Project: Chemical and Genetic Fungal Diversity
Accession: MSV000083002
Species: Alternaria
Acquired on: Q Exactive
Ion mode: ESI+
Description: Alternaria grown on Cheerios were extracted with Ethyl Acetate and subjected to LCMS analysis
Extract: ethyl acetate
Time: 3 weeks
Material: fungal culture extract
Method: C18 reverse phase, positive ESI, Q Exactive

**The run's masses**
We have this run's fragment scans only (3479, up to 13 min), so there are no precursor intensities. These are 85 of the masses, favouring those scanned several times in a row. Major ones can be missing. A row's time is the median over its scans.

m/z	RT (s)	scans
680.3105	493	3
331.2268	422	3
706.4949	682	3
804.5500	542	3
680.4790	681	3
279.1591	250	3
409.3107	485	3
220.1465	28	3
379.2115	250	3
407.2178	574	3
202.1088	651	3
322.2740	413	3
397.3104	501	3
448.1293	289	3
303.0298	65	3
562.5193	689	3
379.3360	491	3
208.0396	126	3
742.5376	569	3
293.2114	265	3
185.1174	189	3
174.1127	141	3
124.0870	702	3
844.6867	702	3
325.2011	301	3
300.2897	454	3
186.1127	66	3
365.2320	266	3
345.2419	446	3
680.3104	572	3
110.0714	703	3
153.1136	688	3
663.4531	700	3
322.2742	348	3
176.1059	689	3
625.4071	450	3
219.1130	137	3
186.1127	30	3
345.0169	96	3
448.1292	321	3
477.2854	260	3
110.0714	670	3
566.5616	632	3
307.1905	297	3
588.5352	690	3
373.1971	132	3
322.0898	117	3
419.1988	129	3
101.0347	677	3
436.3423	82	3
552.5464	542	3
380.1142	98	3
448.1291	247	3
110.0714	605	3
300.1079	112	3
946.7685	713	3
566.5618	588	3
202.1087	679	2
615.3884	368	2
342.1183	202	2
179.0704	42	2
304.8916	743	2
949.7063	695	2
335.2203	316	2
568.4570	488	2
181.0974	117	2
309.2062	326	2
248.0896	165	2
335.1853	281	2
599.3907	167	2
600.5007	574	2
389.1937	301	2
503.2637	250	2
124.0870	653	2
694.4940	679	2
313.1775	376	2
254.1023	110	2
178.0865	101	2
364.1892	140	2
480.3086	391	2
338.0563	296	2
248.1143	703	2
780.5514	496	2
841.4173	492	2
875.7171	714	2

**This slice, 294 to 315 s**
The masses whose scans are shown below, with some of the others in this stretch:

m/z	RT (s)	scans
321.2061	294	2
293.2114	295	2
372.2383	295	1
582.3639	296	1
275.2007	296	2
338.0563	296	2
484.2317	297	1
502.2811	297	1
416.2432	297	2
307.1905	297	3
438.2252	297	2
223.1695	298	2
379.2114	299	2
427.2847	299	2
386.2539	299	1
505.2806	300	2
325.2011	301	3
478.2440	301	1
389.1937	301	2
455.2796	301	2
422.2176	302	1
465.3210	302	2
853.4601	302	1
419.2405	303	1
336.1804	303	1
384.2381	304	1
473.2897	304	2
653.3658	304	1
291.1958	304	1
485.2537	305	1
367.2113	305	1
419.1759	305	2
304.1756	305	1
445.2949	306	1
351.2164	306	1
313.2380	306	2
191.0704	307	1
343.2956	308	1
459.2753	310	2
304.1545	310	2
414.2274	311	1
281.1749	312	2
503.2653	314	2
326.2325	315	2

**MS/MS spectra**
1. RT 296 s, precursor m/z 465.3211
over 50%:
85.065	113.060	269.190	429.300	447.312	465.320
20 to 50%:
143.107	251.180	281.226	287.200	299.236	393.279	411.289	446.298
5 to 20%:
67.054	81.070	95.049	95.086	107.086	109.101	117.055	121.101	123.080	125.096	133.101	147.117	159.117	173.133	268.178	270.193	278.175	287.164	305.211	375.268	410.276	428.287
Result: Likely formula C27H44O6 ([M+H]+, ion C27H45O6+). (p = 0.83).
Peak formulas, by exact mass: 67.054 = C5H7+; 81.070 = C6H9+; 85.065 = C5H9O+; 95.049 = C6H7O+; 95.086 = C7H11+; 107.086 = C8H11+; 109.101 = C8H13+; 113.060 = C6H9O2+; 117.055 = C5H9O3+; 123.080 = C8H11O+; 125.096 = C8H13O+; 133.101 = C10H13+; 143.107 = C8H15O2+; 147.117 = C11H15+; 159.117 = C12H15+; 173.133 = C13H17+; 251.180 = C19H23+; 287.200 = C19H27O2+; 299.236 = C21H31O+; 305.211 = C19H29O3+; 375.268 = C27H35O+; 393.279 = C27H37O2+; 411.289 = C27H39O3+ loss of 3 H2O; 429.300 = C27H41O4+ loss of 2 H2O; 447.312 = C27H43O5+ loss of H2O; 465.320 = precursor

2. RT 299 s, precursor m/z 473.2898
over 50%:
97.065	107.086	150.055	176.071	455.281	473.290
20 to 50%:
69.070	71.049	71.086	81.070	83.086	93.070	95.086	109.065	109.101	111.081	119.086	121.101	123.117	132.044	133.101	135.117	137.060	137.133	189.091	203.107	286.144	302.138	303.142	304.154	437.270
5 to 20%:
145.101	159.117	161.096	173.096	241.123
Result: Ion formula probably C28H41O6+. (p = 0.81).
Peak formulas, by exact mass: 69.070 = C5H9+; 71.049 = C4H7O+; 71.086 = C5H11+; 81.070 = C6H9+; 83.086 = C6H11+; 93.070 = C7H9+; 95.086 = C7H11+; 97.065 = C6H9O+; 107.086 = C8H11+; 109.065 = C7H9O+; 109.101 = C8H13+; 111.081 = C7H11O+; 119.086 = C9H11+; 123.117 = C9H15+; 133.101 = C10H13+; 135.117 = C10H15+; 137.060 = C8H9O2+; 137.133 = C10H17+; 145.101 = C11H13+; 159.117 = C12H15+; 161.096 = C11H13O+; 173.096 = C12H13O+; 189.091 = C12H13O2+; 203.107 = C13H15O2+; 241.123 = C16H17O2+; 437.270 = C28H37O4+ loss of 2 H2O; 473.290 = precursor

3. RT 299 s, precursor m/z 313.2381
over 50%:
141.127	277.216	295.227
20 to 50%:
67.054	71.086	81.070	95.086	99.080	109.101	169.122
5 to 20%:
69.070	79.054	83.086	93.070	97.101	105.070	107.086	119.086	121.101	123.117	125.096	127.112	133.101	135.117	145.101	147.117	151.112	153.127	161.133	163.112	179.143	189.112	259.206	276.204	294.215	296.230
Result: Level 3: related to FA 18:2;O, with +O (+15.9949 Da). That gives C18H32O4 ([M+H]+). Probably an extra oxygen (hydroxylated or oxidized form); the site is not known. The link is tentative.
Peak formulas, by exact mass: 67.054 = C5H7+; 69.070 = C5H9+; 71.086 = C5H11+; 79.054 = C6H7+; 81.070 = C6H9+; 83.086 = C6H11+; 93.070 = C7H9+; 95.086 = C7H11+; 97.101 = C7H13+; 99.080 = C6H11O+; 105.070 = C8H9+; 107.086 = C8H11+; 109.101 = C8H13+; 119.086 = C9H11+; 123.117 = C9H15+; 125.096 = C8H13O+; 127.112 = C8H15O+; 133.101 = C10H13+; 135.117 = C10H15+; 145.101 = C11H13+; 147.117 = C11H15+; 151.112 = C10H15O+; 153.127 = C10H17O+; 161.133 = C12H17+; 163.112 = C11H15O+; 169.122 = C10H17O2+; 179.143 = C12H19O+; 259.206 = C18H27O+ loss of 3 H2O; 277.216 = C18H29O2+ loss of 2 H2O; 295.227 = C18H31O3+ loss of H2O

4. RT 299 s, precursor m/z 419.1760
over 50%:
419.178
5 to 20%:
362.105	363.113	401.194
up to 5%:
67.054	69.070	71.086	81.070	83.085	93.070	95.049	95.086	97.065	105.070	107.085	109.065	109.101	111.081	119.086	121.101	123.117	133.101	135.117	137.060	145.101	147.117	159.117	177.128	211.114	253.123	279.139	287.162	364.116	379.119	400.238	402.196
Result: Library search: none. No formula scored well. Precursor loses C4H8 to 363.113. By mass alone: 159.117 C12H15+, 147.117 C11H15+, 145.101 C11H13+, 135.117 C10H15+, 133.101 C10H13+, 123.117 C9H15+, 119.086 C9H11+, 111.081 C7H11O+, 109.101 C8H13+, 107.085 C8H11+, 105.070 C8H9+, 95.086 C7H11+, 93.070 C7H9+, 83.085 C6H11+, 81.070 C6H9+, 71.086 C5H11+, 69.070 C5H9+, 67.054 C5H7+.

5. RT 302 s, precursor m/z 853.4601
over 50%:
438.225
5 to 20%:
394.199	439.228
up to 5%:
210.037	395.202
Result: Ion formula probably C48H66N2NaO10+. Another ion of the same compound would help confirm this. (p = 0.82).
Peak formulas, by exact mass: 394.199 = C22H29NNaO4+; 438.225 = C24H33NNaO5+

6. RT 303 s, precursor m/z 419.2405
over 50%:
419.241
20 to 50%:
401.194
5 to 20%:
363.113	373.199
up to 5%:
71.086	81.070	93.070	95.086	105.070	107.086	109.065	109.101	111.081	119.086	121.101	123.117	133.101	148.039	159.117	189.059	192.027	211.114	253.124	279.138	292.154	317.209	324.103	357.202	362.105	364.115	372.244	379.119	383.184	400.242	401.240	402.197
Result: Likely formula C22H36O6 ([M+Na]+, ion C22H36NaO6+).

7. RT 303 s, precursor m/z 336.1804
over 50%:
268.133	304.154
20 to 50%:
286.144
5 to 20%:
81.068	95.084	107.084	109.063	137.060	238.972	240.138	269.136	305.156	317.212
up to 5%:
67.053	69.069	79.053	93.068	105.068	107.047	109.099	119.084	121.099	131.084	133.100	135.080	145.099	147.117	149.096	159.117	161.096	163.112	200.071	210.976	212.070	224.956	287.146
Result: Likely formula C18H25NO5 ([M+H]+, ion C18H26NO5+). A better scan would help confirm this. (p = 0.80).
Peak formulas, by exact mass: 135.080 = C9H11O+; 137.060 = C8H9O2+; 240.138 = C16H18NO+; 268.133 = C17H18NO2+; 286.144 = C17H20NO3+; 304.154 = C17H22NO4+ loss of CH4O

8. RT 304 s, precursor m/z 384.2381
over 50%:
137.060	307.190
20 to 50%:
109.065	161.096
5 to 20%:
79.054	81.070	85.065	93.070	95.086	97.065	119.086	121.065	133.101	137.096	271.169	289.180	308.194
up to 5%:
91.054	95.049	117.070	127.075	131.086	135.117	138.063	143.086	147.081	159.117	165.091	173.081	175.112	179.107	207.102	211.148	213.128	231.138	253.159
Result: The ion is C20H34NO6+. (p = 0.99).
Peak formulas, by exact mass: 79.054 = C6H7+; 81.070 = C6H9+; 85.065 = C5H9O+; 93.070 = C7H9+; 95.086 = C7H11+; 97.065 = C6H9O+; 109.065 = C7H9O+; 119.086 = C9H11+; 121.065 = C8H9O+; 133.101 = C10H13+; 137.060 = C8H9O2+; 137.096 = C9H13O+; 143.086 = C11H11+; 161.096 = C11H13O+; 207.102 = C12H15O3+; 271.169 = C18H23O2+; 289.180 = C18H25O3+; 307.190 = C18H27O4+ loss of C2H7NO2

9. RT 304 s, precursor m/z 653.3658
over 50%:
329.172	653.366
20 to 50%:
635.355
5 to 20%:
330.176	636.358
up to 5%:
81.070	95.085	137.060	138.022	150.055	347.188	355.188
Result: Likely formula C36H54O9 ([M+Na]+, ion C36H54NaO9+). (p = 0.74).
Peak formulas, by exact mass: 329.172 = C18H26NaO4+; 635.355 = C36H52NaO8+ loss of H2O; 653.366 = precursor
Structure candidates for C36H54O9 [M+Na]+, most likely first: 12% CCCC(O)CCCCCCCc1cc(O)cc(O)c1C(=O)OC(CCC)CCCCCCCc1cc(O)cc(O)c1C(=O)O; 88% other

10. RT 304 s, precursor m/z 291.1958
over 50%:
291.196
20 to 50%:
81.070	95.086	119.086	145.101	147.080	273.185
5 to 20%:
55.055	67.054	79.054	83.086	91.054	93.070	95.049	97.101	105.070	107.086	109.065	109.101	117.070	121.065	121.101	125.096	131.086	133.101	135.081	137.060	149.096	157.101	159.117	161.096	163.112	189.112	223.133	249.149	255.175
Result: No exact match. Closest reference: FA 18:2;O3 ([M+H-2H2O]+ 293.2111), shifted by -2.0157 (-H2). Ion formula C18H27O3+. The scaffold is a hypothesis.
Peak formulas, by exact mass: 55.055 = C4H7+; 67.054 = C5H7+; 79.054 = C6H7+; 81.070 = C6H9+; 83.086 = C6H11+; 91.054 = C7H7+; 93.070 = C7H9+; 95.049 = C6H7O+; 95.086 = C7H11+; 97.101 = C7H13+; 105.070 = C8H9+; 107.086 = C8H11+; 109.065 = C7H9O+; 109.101 = C8H13+; 117.070 = C9H9+; 119.086 = C9H11+; 121.065 = C8H9O+; 125.096 = C8H13O+; 131.086 = C10H11+; 133.101 = C10H13+; 135.081 = C9H11O+; 145.101 = C11H13+; 147.080 = C10H11O+; 149.096 = C10H13O+; 157.101 = C12H13+; 159.117 = C12H15+; 161.096 = C11H13O+; 163.112 = C11H15O+; 255.175 = C18H23O+ loss of 2 H2O; 273.185 = C18H25O2+ loss of H2O; 291.196 = precursor

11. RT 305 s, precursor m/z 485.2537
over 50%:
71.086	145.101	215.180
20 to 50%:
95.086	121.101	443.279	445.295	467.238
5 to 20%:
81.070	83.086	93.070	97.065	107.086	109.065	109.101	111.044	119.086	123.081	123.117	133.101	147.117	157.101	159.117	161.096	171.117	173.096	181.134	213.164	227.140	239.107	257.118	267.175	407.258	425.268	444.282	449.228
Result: Ion formula probably C28H37O7+. (p = 0.83).
Peak formulas, by exact mass: 71.086 = C5H11+; 81.070 = C6H9+; 83.086 = C6H11+; 93.070 = C7H9+; 95.086 = C7H11+; 97.065 = C6H9O+; 107.086 = C8H11+; 109.065 = C7H9O+; 109.101 = C8H13+; 111.044 = C6H7O2+; 119.086 = C9H11+; 123.081 = C8H11O+; 123.117 = C9H15+; 133.101 = C10H13+; 145.101 = C11H13+; 147.117 = C11H15+; 157.101 = C12H13+; 159.117 = C12H15+; 161.096 = C11H13O+; 171.117 = C13H15+; 173.096 = C12H13O+; 213.164 = C16H21+; 215.180 = C16H23+; 239.107 = C16H15O2+; 257.118 = C16H17O3+; 267.175 = C19H23O+; 407.258 = C27H35O3+ loss of CH2O4

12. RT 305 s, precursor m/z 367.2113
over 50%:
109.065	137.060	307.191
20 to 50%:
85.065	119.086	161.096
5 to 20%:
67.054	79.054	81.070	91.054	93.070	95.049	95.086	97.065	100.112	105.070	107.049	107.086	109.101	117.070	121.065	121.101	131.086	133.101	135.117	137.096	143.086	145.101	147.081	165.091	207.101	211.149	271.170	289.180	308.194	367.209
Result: The ion is C20H31O6+. (p = 1.00).
Peak formulas, by exact mass: 67.054 = C5H7+; 79.054 = C6H7+; 81.070 = C6H9+; 85.065 = C5H9O+; 91.054 = C7H7+; 93.070 = C7H9+; 95.049 = C6H7O+; 95.086 = C7H11+; 97.065 = C6H9O+; 105.070 = C8H9+; 107.049 = C7H7O+; 107.086 = C8H11+; 109.065 = C7H9O+; 109.101 = C8H13+; 117.070 = C9H9+; 119.086 = C9H11+; 121.065 = C8H9O+; 131.086 = C10H11+; 133.101 = C10H13+; 135.117 = C10H15+; 137.060 = C8H9O2+; 137.096 = C9H13O+; 143.086 = C11H11+; 145.101 = C11H13+; 147.081 = C10H11O+; 161.096 = C11H13O+; 165.091 = C10H13O2+; 207.101 = C12H15O3+; 271.170 = C18H23O2+; 289.180 = C18H25O3+ loss of C2H6O3; 307.191 = C18H27O4+ loss of C2H4O2; 367.209 = precursor

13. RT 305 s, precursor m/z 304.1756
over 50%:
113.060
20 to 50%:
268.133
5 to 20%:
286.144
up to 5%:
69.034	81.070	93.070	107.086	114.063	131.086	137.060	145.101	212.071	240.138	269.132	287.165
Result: Likely formula C14H22O6 ([M+NH4]+, ion C14H26NO6+). (p = 0.94).
Peak formulas, by exact mass: 113.060 = C6H9O2+
Structure candidates for C14H22O6 [M+NH4]+, most likely first: 59% C=C(C)C(=O)OCCOCCOCCOC(=O)C(=C)C; 41% other

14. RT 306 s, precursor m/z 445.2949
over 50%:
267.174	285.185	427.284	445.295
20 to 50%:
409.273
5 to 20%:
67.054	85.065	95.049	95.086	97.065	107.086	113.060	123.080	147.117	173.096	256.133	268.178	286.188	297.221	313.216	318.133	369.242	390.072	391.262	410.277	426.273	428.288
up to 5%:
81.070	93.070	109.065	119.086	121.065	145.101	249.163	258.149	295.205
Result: The ion is C27H41O5+. (p = 1.00).
Peak formulas, by exact mass: 67.054 = C5H7+; 81.070 = C6H9+; 85.065 = C5H9O+; 93.070 = C7H9+; 95.049 = C6H7O+; 95.086 = C7H11+; 97.065 = C6H9O+; 107.086 = C8H11+; 109.065 = C7H9O+; 113.060 = C6H9O2+; 119.086 = C9H11+; 121.065 = C8H9O+; 123.080 = C8H11O+; 145.101 = C11H13+; 147.117 = C11H15+; 173.096 = C12H13O+; 267.174 = C19H23O+; 285.185 = C19H25O2+; 295.205 = C21H27O+; 297.221 = C21H29O+; 313.216 = C21H29O2+; 369.242 = C24H33O3+ loss of C3H8O2; 391.262 = C27H35O2+ loss of 3 H2O; 409.273 = C27H37O3+ loss of 2 H2O; 427.284 = C27H39O4+ loss of H2O; 445.295 = precursor

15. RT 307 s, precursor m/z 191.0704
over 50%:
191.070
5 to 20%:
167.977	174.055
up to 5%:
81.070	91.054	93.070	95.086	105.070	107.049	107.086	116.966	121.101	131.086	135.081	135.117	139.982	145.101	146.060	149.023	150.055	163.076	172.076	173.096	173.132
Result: Probably not a sample metabolite as such: calcium adduct ion, CaC5H15N2O3+. (p = 0.57)

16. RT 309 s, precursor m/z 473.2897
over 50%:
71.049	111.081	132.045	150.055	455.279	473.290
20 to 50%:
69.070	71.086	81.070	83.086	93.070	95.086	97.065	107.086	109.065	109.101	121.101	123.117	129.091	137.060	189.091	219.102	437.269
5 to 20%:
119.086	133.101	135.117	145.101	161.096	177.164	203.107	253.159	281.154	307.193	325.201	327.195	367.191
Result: The ion is C28H41O6+. (p = 1.00).
Peak formulas, by exact mass: 69.070 = C5H9+; 71.049 = C4H7O+; 71.086 = C5H11+; 81.070 = C6H9+; 83.086 = C6H11+; 93.070 = C7H9+; 95.086 = C7H11+; 97.065 = C6H9O+; 107.086 = C8H11+; 109.065 = C7H9O+; 109.101 = C8H13+; 111.081 = C7H11O+; 119.086 = C9H11+; 123.117 = C9H15+; 129.091 = C7H13O2+; 133.101 = C10H13+; 135.117 = C10H15+; 137.060 = C8H9O2+; 145.101 = C11H13+; 161.096 = C11H13O+; 177.164 = C13H21+; 189.091 = C12H13O2+; 203.107 = C13H15O2+; 219.102 = C13H15O3+; 253.159 = C18H21O+; 281.154 = C19H21O2+; 325.201 = C18H29O5+; 327.195 = C21H27O3+; 437.269 = C28H37O4+ loss of 2 H2O; 455.279 = C28H39O5+ loss of H2O; 473.290 = precursor

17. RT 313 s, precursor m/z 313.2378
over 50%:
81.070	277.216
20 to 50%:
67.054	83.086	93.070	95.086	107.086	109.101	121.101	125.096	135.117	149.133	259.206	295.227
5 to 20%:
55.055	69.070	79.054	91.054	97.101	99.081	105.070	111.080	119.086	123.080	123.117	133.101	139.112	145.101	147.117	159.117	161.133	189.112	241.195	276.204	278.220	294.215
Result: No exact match. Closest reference: FA 18:2;O3 ([M+H-H2O]+ 311.2217), shifted by +2.0157 (+H2). That gives C18H33O4+. Suggests two more hydrogens (a reduced form). The formula is firmer than the structure.
Peak formulas, by exact mass: 55.055 = C4H7+; 67.054 = C5H7+; 69.070 = C5H9+; 79.054 = C6H7+; 81.070 = C6H9+; 83.086 = C6H11+; 91.054 = C7H7+; 93.070 = C7H9+; 95.086 = C7H11+; 97.101 = C7H13+; 99.081 = C6H11O+; 105.070 = C8H9+; 107.086 = C8H11+; 109.101 = C8H13+; 111.080 = C7H11O+; 119.086 = C9H11+; 123.080 = C8H11O+; 123.117 = C9H15+; 125.096 = C8H13O+; 133.101 = C10H13+; 135.117 = C10H15+; 139.112 = C9H15O+; 145.101 = C11H13+; 147.117 = C11H15+; 149.133 = C11H17+; 159.117 = C12H15+; 161.133 = C12H17+; 241.195 = C18H25+; 259.206 = C18H27O+ loss of 3 H2O; 277.216 = C18H29O2+ loss of 2 H2O; 295.227 = C18H31O3+ loss of H2O

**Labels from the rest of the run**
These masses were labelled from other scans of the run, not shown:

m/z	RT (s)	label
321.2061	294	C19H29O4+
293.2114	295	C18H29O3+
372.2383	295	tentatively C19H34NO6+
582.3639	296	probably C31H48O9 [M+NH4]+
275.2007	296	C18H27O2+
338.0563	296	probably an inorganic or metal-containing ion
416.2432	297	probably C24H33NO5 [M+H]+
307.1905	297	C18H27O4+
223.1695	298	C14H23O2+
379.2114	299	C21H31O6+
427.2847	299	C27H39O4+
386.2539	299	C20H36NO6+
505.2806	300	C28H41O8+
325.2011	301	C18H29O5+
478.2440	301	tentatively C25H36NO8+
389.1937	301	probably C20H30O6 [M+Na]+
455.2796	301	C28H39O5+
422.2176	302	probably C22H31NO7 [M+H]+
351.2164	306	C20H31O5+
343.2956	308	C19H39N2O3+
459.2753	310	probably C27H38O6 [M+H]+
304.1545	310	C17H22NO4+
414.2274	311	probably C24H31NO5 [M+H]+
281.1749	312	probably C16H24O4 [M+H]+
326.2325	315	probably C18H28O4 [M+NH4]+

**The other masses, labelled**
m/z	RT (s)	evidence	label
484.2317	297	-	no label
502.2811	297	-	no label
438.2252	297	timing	probably [M+Na]+ of the molecule that gives 416.2432 (C24H33NO5)
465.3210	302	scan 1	probably C27H44O6 [M+H]+
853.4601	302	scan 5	tentatively C48H66N2NaO10+
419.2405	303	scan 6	probably C22H36O6 [M+Na]+
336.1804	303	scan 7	probably C18H25NO5 [M+H]+
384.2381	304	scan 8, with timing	probably [M+NH4]+ of the molecule that gives 389.1937 (C20H30O6)
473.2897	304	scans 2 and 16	tentatively C28H41O6+
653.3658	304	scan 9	probably C36H54O9 [M+Na]+
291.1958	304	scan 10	C18H27O3+
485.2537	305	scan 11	tentatively C28H37O7+
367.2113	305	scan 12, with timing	probably [M+H]+ of the molecule that gives 389.1937 (C20H30O6)
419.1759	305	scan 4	no label
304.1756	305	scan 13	probably C14H22O6 [M+NH4]+
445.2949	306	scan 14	C27H41O5+
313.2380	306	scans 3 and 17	probably C18H32O4 [M+H]+
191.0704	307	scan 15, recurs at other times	probably a calcium adduct ion (perhaps background, or a peak's tail)
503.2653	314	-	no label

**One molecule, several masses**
- At 297 s, 2 masses probably come from one molecule, C24H33NO5: 416.2432 [M+H]+ and 438.2252 [M+Na]+.
- At 301 s, 3 masses probably come from one molecule, C20H30O6: 389.1937 [M+Na]+, 367.2113 [M+H]+ and 384.2381 [M+NH4]+.